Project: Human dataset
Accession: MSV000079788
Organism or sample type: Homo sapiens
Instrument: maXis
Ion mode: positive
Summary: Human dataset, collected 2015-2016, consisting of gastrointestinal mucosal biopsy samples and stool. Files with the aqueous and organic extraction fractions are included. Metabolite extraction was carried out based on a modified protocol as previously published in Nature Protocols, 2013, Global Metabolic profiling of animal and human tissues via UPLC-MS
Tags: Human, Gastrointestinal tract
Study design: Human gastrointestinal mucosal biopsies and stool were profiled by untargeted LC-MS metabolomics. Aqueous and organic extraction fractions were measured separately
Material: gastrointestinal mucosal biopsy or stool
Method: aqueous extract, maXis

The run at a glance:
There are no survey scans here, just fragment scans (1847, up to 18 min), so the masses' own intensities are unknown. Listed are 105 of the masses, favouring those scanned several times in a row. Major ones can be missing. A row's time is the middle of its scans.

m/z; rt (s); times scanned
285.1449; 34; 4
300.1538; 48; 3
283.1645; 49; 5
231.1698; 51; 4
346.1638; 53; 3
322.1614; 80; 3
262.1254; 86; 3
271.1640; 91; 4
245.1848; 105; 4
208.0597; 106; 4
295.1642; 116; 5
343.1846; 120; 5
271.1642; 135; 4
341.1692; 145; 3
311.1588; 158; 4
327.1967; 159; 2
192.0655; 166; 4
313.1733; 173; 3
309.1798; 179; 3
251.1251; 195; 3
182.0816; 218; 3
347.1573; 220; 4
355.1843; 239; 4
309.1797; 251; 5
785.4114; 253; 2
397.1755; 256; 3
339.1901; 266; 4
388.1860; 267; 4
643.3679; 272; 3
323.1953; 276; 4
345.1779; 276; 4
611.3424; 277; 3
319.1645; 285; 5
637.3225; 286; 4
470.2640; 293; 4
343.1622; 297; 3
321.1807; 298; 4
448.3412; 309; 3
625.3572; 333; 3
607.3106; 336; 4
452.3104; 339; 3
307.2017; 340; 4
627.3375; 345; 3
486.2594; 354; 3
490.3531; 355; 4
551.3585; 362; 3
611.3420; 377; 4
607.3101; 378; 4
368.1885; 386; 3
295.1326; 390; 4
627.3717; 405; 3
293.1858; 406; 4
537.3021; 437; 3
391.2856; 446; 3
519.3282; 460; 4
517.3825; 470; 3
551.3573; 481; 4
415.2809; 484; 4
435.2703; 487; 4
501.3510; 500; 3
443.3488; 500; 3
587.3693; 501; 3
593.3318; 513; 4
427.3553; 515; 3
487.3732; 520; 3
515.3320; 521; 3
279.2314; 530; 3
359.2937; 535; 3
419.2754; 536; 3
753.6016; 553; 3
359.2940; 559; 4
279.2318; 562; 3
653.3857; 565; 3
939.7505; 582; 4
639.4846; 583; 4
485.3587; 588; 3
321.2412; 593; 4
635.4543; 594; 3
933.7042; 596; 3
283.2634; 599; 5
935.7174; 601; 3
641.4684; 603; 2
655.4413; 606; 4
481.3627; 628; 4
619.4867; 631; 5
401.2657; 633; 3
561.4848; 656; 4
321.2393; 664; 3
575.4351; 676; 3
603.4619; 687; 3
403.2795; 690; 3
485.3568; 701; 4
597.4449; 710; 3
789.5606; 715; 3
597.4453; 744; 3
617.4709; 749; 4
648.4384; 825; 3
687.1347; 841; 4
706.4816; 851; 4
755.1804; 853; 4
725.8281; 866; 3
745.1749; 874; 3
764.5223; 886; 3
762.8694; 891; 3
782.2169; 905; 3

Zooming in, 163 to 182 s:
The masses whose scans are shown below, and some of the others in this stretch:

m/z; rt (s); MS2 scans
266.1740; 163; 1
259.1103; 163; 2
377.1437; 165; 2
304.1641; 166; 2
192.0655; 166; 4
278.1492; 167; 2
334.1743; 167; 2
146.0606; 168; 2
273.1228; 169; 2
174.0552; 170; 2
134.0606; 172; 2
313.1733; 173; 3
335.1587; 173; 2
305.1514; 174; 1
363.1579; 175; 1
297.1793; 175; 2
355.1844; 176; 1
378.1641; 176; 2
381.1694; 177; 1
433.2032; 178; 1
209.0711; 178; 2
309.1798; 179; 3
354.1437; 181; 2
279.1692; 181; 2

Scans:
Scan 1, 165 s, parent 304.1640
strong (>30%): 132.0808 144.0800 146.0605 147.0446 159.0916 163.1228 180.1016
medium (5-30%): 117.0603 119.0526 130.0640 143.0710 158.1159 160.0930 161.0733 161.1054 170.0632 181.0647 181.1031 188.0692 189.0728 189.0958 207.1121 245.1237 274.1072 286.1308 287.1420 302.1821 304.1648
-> [M+H]+ of C16H21N3O3; probably Val-trp, CC(C)C(N)C(=O)NC(Cc1c[nH]c2ccccc12)C(=O)O or a near isomer. Class: Carboxylic acids and derivatives.
Peak formulas, by exact mass:
  m/z 304.1648 C16H22N3O3+ precursor
  m/z 286.1308 C16H18N2O3+•
  m/z 207.1121 C11H15N2O2+
  m/z 181.0647 C13H9O+
  m/z 180.1016 C10H14NO2+
  m/z 163.1228 C10H15N2+
  m/z 159.0916 C10H11N2+
  m/z 147.0446 C9H7O2+
  m/z 146.0605 C9H8NO+
  m/z 144.0800 C10H10N+
  m/z 143.0710 C7H11O3+
  m/z 132.0808 C9H10N+
  m/z 130.0640 C9H8N+
Structure candidates for C16H21N3O3 [M+H]+, most likely first:
  Val-trp, CC(C)C(N)C(=O)NC(Cc1c[nH]c2ccccc12)C(=O)O, p=8%
  tryptophylvaline, CC(C)C(NC(=O)C(N)Cc1c[nH]c2ccccc12)C(=O)O, p=8%
  other, p=84%

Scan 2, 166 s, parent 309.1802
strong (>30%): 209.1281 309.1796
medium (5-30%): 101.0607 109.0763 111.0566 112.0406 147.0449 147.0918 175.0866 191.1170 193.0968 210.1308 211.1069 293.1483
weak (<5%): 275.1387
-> C16H25N2O4+ fits the precursor's mass; [M+H]+ of C16H24N2O4. Structure not assigned.
Peak formulas, by exact mass:
  m/z 309.1796 C16H25N2O4+ precursor
  m/z 293.1483 C15H21N2O4+
  m/z 275.1387 C15H19N2O3+
  m/z 211.1069 C10H15N2O3+
  m/z 209.1281 C11H17N2O2+
  m/z 193.0968 C10H13N2O2+
  m/z 191.1170 C11H15N2O+
  m/z 175.0866 C10H11N2O+
  m/z 147.0918 C9H11N2+
  m/z 147.0449 C9H7O2+
  m/z 112.0406 C5H6NO2+
  m/z 109.0763 C6H9N2+
  m/z 101.0607 C5H9O2+

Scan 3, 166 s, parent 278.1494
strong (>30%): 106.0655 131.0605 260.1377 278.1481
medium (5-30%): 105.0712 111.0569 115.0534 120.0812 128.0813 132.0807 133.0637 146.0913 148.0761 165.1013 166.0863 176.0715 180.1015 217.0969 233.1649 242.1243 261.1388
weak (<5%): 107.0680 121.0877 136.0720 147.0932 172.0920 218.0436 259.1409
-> Tentative composition C14H20N3O3+.
Peak formulas, by exact mass:
  m/z 278.1481 C14H20N3O3+ precursor
  m/z 260.1377 C14H18N3O2+
  m/z 217.0969 C12H13N2O2+
  m/z 180.1015 C10H14NO2+
  m/z 176.0715 C10H10NO2+
  m/z 166.0863 C9H12NO2+
  m/z 165.1013 C9H13N2O+
  m/z 148.0761 C9H10NO+
  m/z 146.0913 C5H12N3O2+
  m/z 136.0720 C3H10N3O3+
  m/z 132.0807 C9H10N+
  m/z 131.0605 C8H7N2+
  m/z 128.0813 C5H10N3O+
  m/z 120.0812 C8H10N+
  m/z 115.0534 C9H7+
  m/z 106.0655 C7H8N+
  m/z 105.0712 C8H9+

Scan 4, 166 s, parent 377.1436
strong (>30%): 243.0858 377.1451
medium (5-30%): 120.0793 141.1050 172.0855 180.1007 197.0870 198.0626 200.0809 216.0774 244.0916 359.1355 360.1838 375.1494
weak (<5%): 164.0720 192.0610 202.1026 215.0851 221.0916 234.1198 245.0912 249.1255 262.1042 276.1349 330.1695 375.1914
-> Tentatively Riboflavin, Cc1cc2nc3c(=O)[nH]c(=O)nc-3n(CC(O)C(O)C(O)CO)c2cc1C (C17H20N4O6, [M+H]+). Class: Pteridines and derivatives.
Peak formulas, by exact mass:
  m/z 377.1451 C17H21N4O6+ precursor
  m/z 359.1355 C17H19N4O5+
  m/z 276.1349 C14H18N3O3+
  m/z 262.1042 C9H16N3O6+
  m/z 243.0858 C11H15O6+
  m/z 221.0916 C11H13N2O3+
  m/z 216.0774 C11H10N3O2+
  m/z 200.0809 C11H10N3O+
  m/z 198.0626 C8H10N2O4+•
  m/z 197.0870 C4H13N4O5+
  m/z 192.0610 C5H10N3O5+
  m/z 164.0720 C9H10NO2+
Structure candidates for C17H20N4O6 [M+H]+, most likely first:
  Riboflavin, Cc1cc2nc3c(=O)[nH]c(=O)nc-3n(CC(O)C(O)C(O)CO)c2cc1C, p=62%
  Cc1cc2nc(-c3nnco3)c(=O)n(CC(O)C(O)C(O)CO)c2cc1C, p=9%
  Cc1cc2nc3[nH]c(=O)n(CC(O)C(O)C(O)CO)c(=O)c3nc2cc1C, p=7%
  Cc1cccc2c1nc1c(=O)n(C)c(=O)nc-1n2CC(O)C(O)C(O)CO, p=6%
  other, p=16%

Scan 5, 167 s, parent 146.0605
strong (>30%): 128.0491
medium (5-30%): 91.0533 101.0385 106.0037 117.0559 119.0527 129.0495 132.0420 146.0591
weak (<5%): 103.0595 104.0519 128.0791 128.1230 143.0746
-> Ion formula C9H8NO+; adduct and structure open. A better scan would help confirm this.
Peak formulas, by exact mass:
  m/z 146.0591 C9H8NO+ precursor
  m/z 128.0491 C9H6N+
  m/z 101.0385 C8H5+
  m/z 91.0533 C7H7+

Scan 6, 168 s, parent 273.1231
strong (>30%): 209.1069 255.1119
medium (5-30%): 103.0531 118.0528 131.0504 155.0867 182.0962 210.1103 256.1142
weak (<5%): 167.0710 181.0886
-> Ion C15H17N2O3+, likely [M+H]+ of C15H16N2O3; structure open. Class: Carboxylic acids and derivatives.
Peak formulas, by exact mass:
  m/z 255.1119 C15H15N2O2+
  m/z 209.1069 C14H13N2+
  m/z 182.0962 C13H12N+
  m/z 167.0710 C9H11O3+
  m/z 155.0867 C12H11+
  m/z 131.0504 C9H7O+
  m/z 103.0531 C8H7+

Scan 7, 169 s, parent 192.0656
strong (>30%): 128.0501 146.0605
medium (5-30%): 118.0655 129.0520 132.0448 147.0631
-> Putatively (2-oxo-2,3-dihydro-1H-indol-3-yl)acetic acid (C10H9NO3, [M+H]+): O=C(O)CC1C(O)=Nc2ccccc21. Belongs to Indoles and derivatives.
Peak formulas, by exact mass:
  m/z 146.0605 C9H8NO+
  m/z 132.0448 C8H6NO+
  m/z 128.0501 C9H6N+
  m/z 118.0655 C8H8N+

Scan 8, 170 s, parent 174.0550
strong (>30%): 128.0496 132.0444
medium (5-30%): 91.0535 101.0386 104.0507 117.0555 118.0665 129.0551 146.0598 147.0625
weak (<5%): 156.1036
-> Comes out with scan 7, and together they fit one molecule, C10H9NO3, as [M+H]+ there and [M+H-H2O]+ here. So this ion is probably C10H8NO2+.
Peak formulas, by exact mass:
  m/z 146.0598 C9H8NO+
  m/z 132.0444 C8H6NO+
  m/z 128.0496 C9H6N+
  m/z 104.0507 C7H6N+
  m/z 101.0386 C8H5+
  m/z 91.0535 C7H7+

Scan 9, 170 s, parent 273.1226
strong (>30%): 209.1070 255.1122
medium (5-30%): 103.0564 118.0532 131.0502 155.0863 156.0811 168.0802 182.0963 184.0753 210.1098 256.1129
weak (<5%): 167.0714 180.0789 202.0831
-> Ion C15H17N2O3+, likely [M+H]+ of C15H16N2O3; structure open. Class: Carboxylic acids and derivatives.
Peak formulas, by exact mass:
  m/z 255.1122 C15H15N2O2+
  m/z 209.1070 C14H13N2+
  m/z 184.0753 C12H10NO+
  m/z 182.0963 C13H12N+
  m/z 168.0802 C12H10N+
  m/z 167.0714 C9H11O3+
  m/z 156.0811 C11H10N+
  m/z 155.0863 C12H11+
  m/z 131.0502 C9H7O+
  m/z 118.0532 C7H6N2+•

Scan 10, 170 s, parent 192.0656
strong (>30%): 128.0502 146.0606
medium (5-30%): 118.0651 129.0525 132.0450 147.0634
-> C10H9NO3, seen as [M+H]+. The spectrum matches (2-oxo-2,3-dihydro-1H-indol-3-yl)acetic acid, O=C(O)CC1C(O)=Nc2ccccc21 (MSI level 2). Class: Organoheterocyclic compounds / Indoles and derivatives.
Peak formulas, by exact mass:
  m/z 146.0606 C9H8NO+
  m/z 132.0450 C8H6NO+
  m/z 128.0502 C9H6N+
  m/z 118.0651 C8H8N+

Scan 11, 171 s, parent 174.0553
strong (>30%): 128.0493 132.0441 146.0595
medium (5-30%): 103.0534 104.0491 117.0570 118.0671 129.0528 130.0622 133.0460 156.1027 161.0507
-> Elutes with scan 7, and the two masses fit one molecule, C10H9NO3, as [M+H]+ there and [M+H-H2O]+ here. So this ion is probably C10H8NO2+.
Peak formulas, by exact mass:
  m/z 146.0595 C9H8NO+
  m/z 132.0441 C8H6NO+
  m/z 128.0493 C9H6N+
  m/z 104.0491 C7H6N+
  m/z 103.0534 C8H7+

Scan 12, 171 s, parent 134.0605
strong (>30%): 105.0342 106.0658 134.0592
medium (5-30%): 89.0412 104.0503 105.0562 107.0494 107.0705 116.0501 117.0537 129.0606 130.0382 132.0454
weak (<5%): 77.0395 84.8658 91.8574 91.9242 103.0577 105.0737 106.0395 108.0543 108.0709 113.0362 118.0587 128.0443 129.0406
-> Ion C8H8NO+, likely [M+H]+ of C8H7NO; structure open.
Peak formulas, by exact mass:
  m/z 134.0592 C8H8NO+ precursor
  m/z 116.0501 C8H6N+
  m/z 107.0494 C7H7O+
  m/z 106.0658 C7H8N+
  m/z 105.0342 C7H5O+
  m/z 104.0503 C7H6N+
  m/z 77.0395 C6H5+
Structure candidates for C8H7NO [M+H]+, most likely first:
  2-Oxindole, O=C1Cc2ccccc2N1, p=22%
  5-hydroxyindole, Oc1ccc2[nH]ccc2c1, p=6%
  2H-1,2-benzoxazine, C1=Cc2ccccc2ON1, p=4%
  4-Hydroxyindole, Oc1cccc2[nH]ccc12, p=3%
  other, p=65%

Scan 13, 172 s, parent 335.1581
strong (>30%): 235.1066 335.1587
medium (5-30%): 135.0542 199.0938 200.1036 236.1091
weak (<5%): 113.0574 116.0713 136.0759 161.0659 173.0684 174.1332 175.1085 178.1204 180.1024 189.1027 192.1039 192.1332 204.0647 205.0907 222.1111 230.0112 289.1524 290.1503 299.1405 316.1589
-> Ion C17H23N2O5+, likely [M+H]+ of C17H22N2O5; structure open. A better scan would help confirm this.
Peak formulas, by exact mass:
  m/z 335.1587 C17H23N2O5+ precursor
  m/z 299.1405 C17H19N2O3+
  m/z 235.1066 C12H15N2O3+
  m/z 222.1111 C12H16NO3+
  m/z 204.0647 C11H10NO3+
  m/z 189.1027 C11H13N2O+
  m/z 180.1024 C10H14NO2+
  m/z 175.1085 C7H15N2O3+
  m/z 136.0759 C8H10NO+
  m/z 135.0542 C7H7N2O+
  m/z 116.0713 C5H10NO2+

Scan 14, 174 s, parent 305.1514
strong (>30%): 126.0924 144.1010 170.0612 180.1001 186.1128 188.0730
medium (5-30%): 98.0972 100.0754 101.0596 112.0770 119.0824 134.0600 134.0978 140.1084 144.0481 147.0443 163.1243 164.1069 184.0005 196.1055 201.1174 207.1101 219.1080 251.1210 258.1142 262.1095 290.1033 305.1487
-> Precursor loses 3 H2O to 251.1210. Fragments with one fitting formula: 126.0924 C7H12NO+, 112.0770 C6H10NO+, 98.0972 C6H12N+.

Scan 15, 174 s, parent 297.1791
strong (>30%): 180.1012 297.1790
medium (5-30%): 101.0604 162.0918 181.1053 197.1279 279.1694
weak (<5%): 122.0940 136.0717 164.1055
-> Ion C15H25N2O4+, likely [M+H]+ of C15H24N2O4; structure open. A better scan would help confirm this.
Peak formulas, by exact mass:
  m/z 297.1790 C15H25N2O4+ precursor
  m/z 279.1694 C15H23N2O3+
  m/z 197.1279 C10H17N2O2+
  m/z 180.1012 C10H14NO2+
  m/z 162.0918 C10H12NO+
  m/z 101.0604 C5H9O2+

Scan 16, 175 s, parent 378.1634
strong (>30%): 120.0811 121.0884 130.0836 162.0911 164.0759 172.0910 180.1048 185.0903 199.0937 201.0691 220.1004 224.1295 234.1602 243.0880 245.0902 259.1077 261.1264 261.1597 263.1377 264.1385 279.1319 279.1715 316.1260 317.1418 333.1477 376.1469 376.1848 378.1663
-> Tentative composition C18H24N3O6+. A better scan would help confirm this.
Peak formulas, by exact mass:
  m/z 378.1663 C18H24N3O6+ precursor
  m/z 279.1715 C15H23N2O3+
  m/z 263.1377 C14H19N2O3+
  m/z 261.1597 C15H21N2O2+
  m/z 261.1264 C17H15N3+•
  m/z 259.1077 C14H15N2O3+
  m/z 245.0902 C10H15NO6+•
  m/z 243.0880 C11H15O6+
  m/z 234.1602 C13H20N3O+
  m/z 224.1295 C12H18NO3+
  m/z 220.1004 C15H12N2+•
  m/z 201.0691 C16H9+
  m/z 199.0937 C5H15N2O6+
  m/z 162.0911 C10H12NO+
  m/z 121.0884 C8H11N+•
  m/z 120.0811 C8H10N+

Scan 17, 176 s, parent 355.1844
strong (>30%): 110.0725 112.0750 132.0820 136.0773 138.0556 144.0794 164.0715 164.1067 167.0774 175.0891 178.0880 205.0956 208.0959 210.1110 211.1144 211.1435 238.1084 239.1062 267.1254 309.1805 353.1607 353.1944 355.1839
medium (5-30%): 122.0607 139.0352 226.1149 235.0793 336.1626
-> Tentative formulas, best first: C17H27N2O6+, score 0.52. The first would be C17H26N2O6 as [M+H]+. Assuming C17H27N2O6+: peaks explained: 309.1805 C16H25N2O4+, 239.1062 C16H15O2+, 238.1084 C12H16NO4+, 211.1435 C11H19N2O2+, 210.1110 C11H16NO3+, 208.0959 C11H14NO3+, 164.1067 C10H14NO+, 164.0715 C9H10NO2+, 139.0352 C2H7N2O5+, 138.0556 C7H8NO2+, 132.0820 C9H10N+, 122.0607 C7H8NO+, 112.0750 C6H10NO+. Precursor loses CH2O2 to 309.1805.

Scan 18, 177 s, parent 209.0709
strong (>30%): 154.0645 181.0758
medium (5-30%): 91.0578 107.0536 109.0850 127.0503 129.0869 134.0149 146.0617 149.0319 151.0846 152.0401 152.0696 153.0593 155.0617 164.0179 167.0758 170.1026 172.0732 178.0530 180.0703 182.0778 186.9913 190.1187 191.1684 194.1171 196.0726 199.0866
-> Tentative composition C13H9N2O+. Some main peaks are unassigned, so the spectrum may be mixed.

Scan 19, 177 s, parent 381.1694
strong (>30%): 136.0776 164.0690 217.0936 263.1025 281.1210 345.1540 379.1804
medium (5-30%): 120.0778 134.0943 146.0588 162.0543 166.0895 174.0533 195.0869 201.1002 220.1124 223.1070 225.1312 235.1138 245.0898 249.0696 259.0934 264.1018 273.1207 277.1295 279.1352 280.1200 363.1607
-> Precursor loses H2O to 363.1607, C6H10O4 to 235.1138.

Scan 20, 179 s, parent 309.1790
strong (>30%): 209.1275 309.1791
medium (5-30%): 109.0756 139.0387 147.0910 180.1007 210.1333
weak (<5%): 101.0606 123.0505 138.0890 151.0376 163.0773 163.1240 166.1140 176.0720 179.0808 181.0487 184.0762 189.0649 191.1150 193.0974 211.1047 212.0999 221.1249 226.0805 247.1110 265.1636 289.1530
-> Ion C16H25N2O4+, likely [M+H]+ of C16H24N2O4; structure open. A better scan would help confirm this.
Peak formulas, by exact mass:
  m/z 309.1791 C16H25N2O4+ precursor
  m/z 209.1275 C11H17N2O2+
  m/z 193.0974 C10H13N2O2+
  m/z 181.0487 C9H9O4+
  m/z 180.1007 C10H14NO2+
  m/z 179.0808 C9H11N2O2+
  m/z 176.0720 C10H10NO2+
  m/z 163.1240 C10H15N2+
  m/z 147.0910 C9H11N2+
  m/z 139.0387 C7H7O3+
  m/z 109.0756 C6H9N2+
  m/z 101.0606 C5H9O2+

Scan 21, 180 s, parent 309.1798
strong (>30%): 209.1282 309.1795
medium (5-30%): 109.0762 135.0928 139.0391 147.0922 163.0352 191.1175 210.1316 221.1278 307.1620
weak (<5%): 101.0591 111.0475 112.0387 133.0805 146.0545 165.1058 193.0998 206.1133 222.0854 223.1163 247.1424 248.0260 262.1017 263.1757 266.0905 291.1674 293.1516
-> Tentative composition C16H25N2O4+.
Peak formulas, by exact mass:
  m/z 309.1795 C16H25N2O4+ precursor
  m/z 293.1516 C15H21N2O4+
  m/z 263.1757 C15H23N2O2+
  m/z 247.1424 C14H19N2O2+
  m/z 221.1278 C12H17N2O2+
  m/z 209.1282 C11H17N2O2+
  m/z 193.0998 C15H13+
  m/z 191.1175 C11H15N2O+
  m/z 147.0922 C9H11N2+
  m/z 139.0391 C7H7O3+
  m/z 135.0928 C8H11N2+
  m/z 112.0387 C5H6NO2+
  m/z 109.0762 C6H9N2+
  m/z 101.0591 C5H9O2+

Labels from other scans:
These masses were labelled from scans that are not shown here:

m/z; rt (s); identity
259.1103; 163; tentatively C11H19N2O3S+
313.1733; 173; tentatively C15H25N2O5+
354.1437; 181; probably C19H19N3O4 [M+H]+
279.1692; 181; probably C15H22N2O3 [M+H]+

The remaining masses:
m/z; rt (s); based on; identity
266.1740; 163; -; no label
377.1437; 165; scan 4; tentatively Riboflavin, C17H20N4O6 [M+H]+
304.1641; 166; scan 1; likely Val-trp or an isomer, C16H21N3O3 [M+H]+
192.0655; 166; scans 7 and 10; putatively (2-oxo-2,3-dihydro-1H-indol-3-yl)acetic acid, C10H9NO3 [M+H]+
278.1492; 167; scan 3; tentatively C14H20N3O3+
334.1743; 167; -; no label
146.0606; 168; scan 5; probably C9H8NO+
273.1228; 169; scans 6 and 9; probably C15H16N2O3 [M+H]+
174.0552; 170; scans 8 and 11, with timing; probably [M+H-H2O]+ of the molecule that gives 192.0655 (putatively (2-oxo-2,3-dihydro-1H-indol-3-yl)acetic acid)
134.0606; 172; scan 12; probably C8H7NO [M+H]+
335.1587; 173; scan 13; probably C17H22N2O5 [M+H]+
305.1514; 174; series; likely a PEG-type polymer or detergent, one of a series with steps of C2H4O
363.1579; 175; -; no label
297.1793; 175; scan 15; probably C15H24N2O4 [M+H]+
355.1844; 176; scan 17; no label
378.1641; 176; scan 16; tentatively C18H24N3O6+
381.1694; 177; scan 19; no label
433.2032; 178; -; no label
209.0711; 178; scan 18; tentatively C13H9N2O+ (the spectrum may be mixed)
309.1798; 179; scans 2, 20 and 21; probably C16H24N2O4 [M+H]+

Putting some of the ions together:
- At 166 s, 2 masses probably come from one molecule, putatively (2-oxo-2,3-dihydro-1H-indol-3-yl)acetic acid (C10H9NO3): 192.0655 [M+H]+ and 174.0552 [M+H-H2O]+.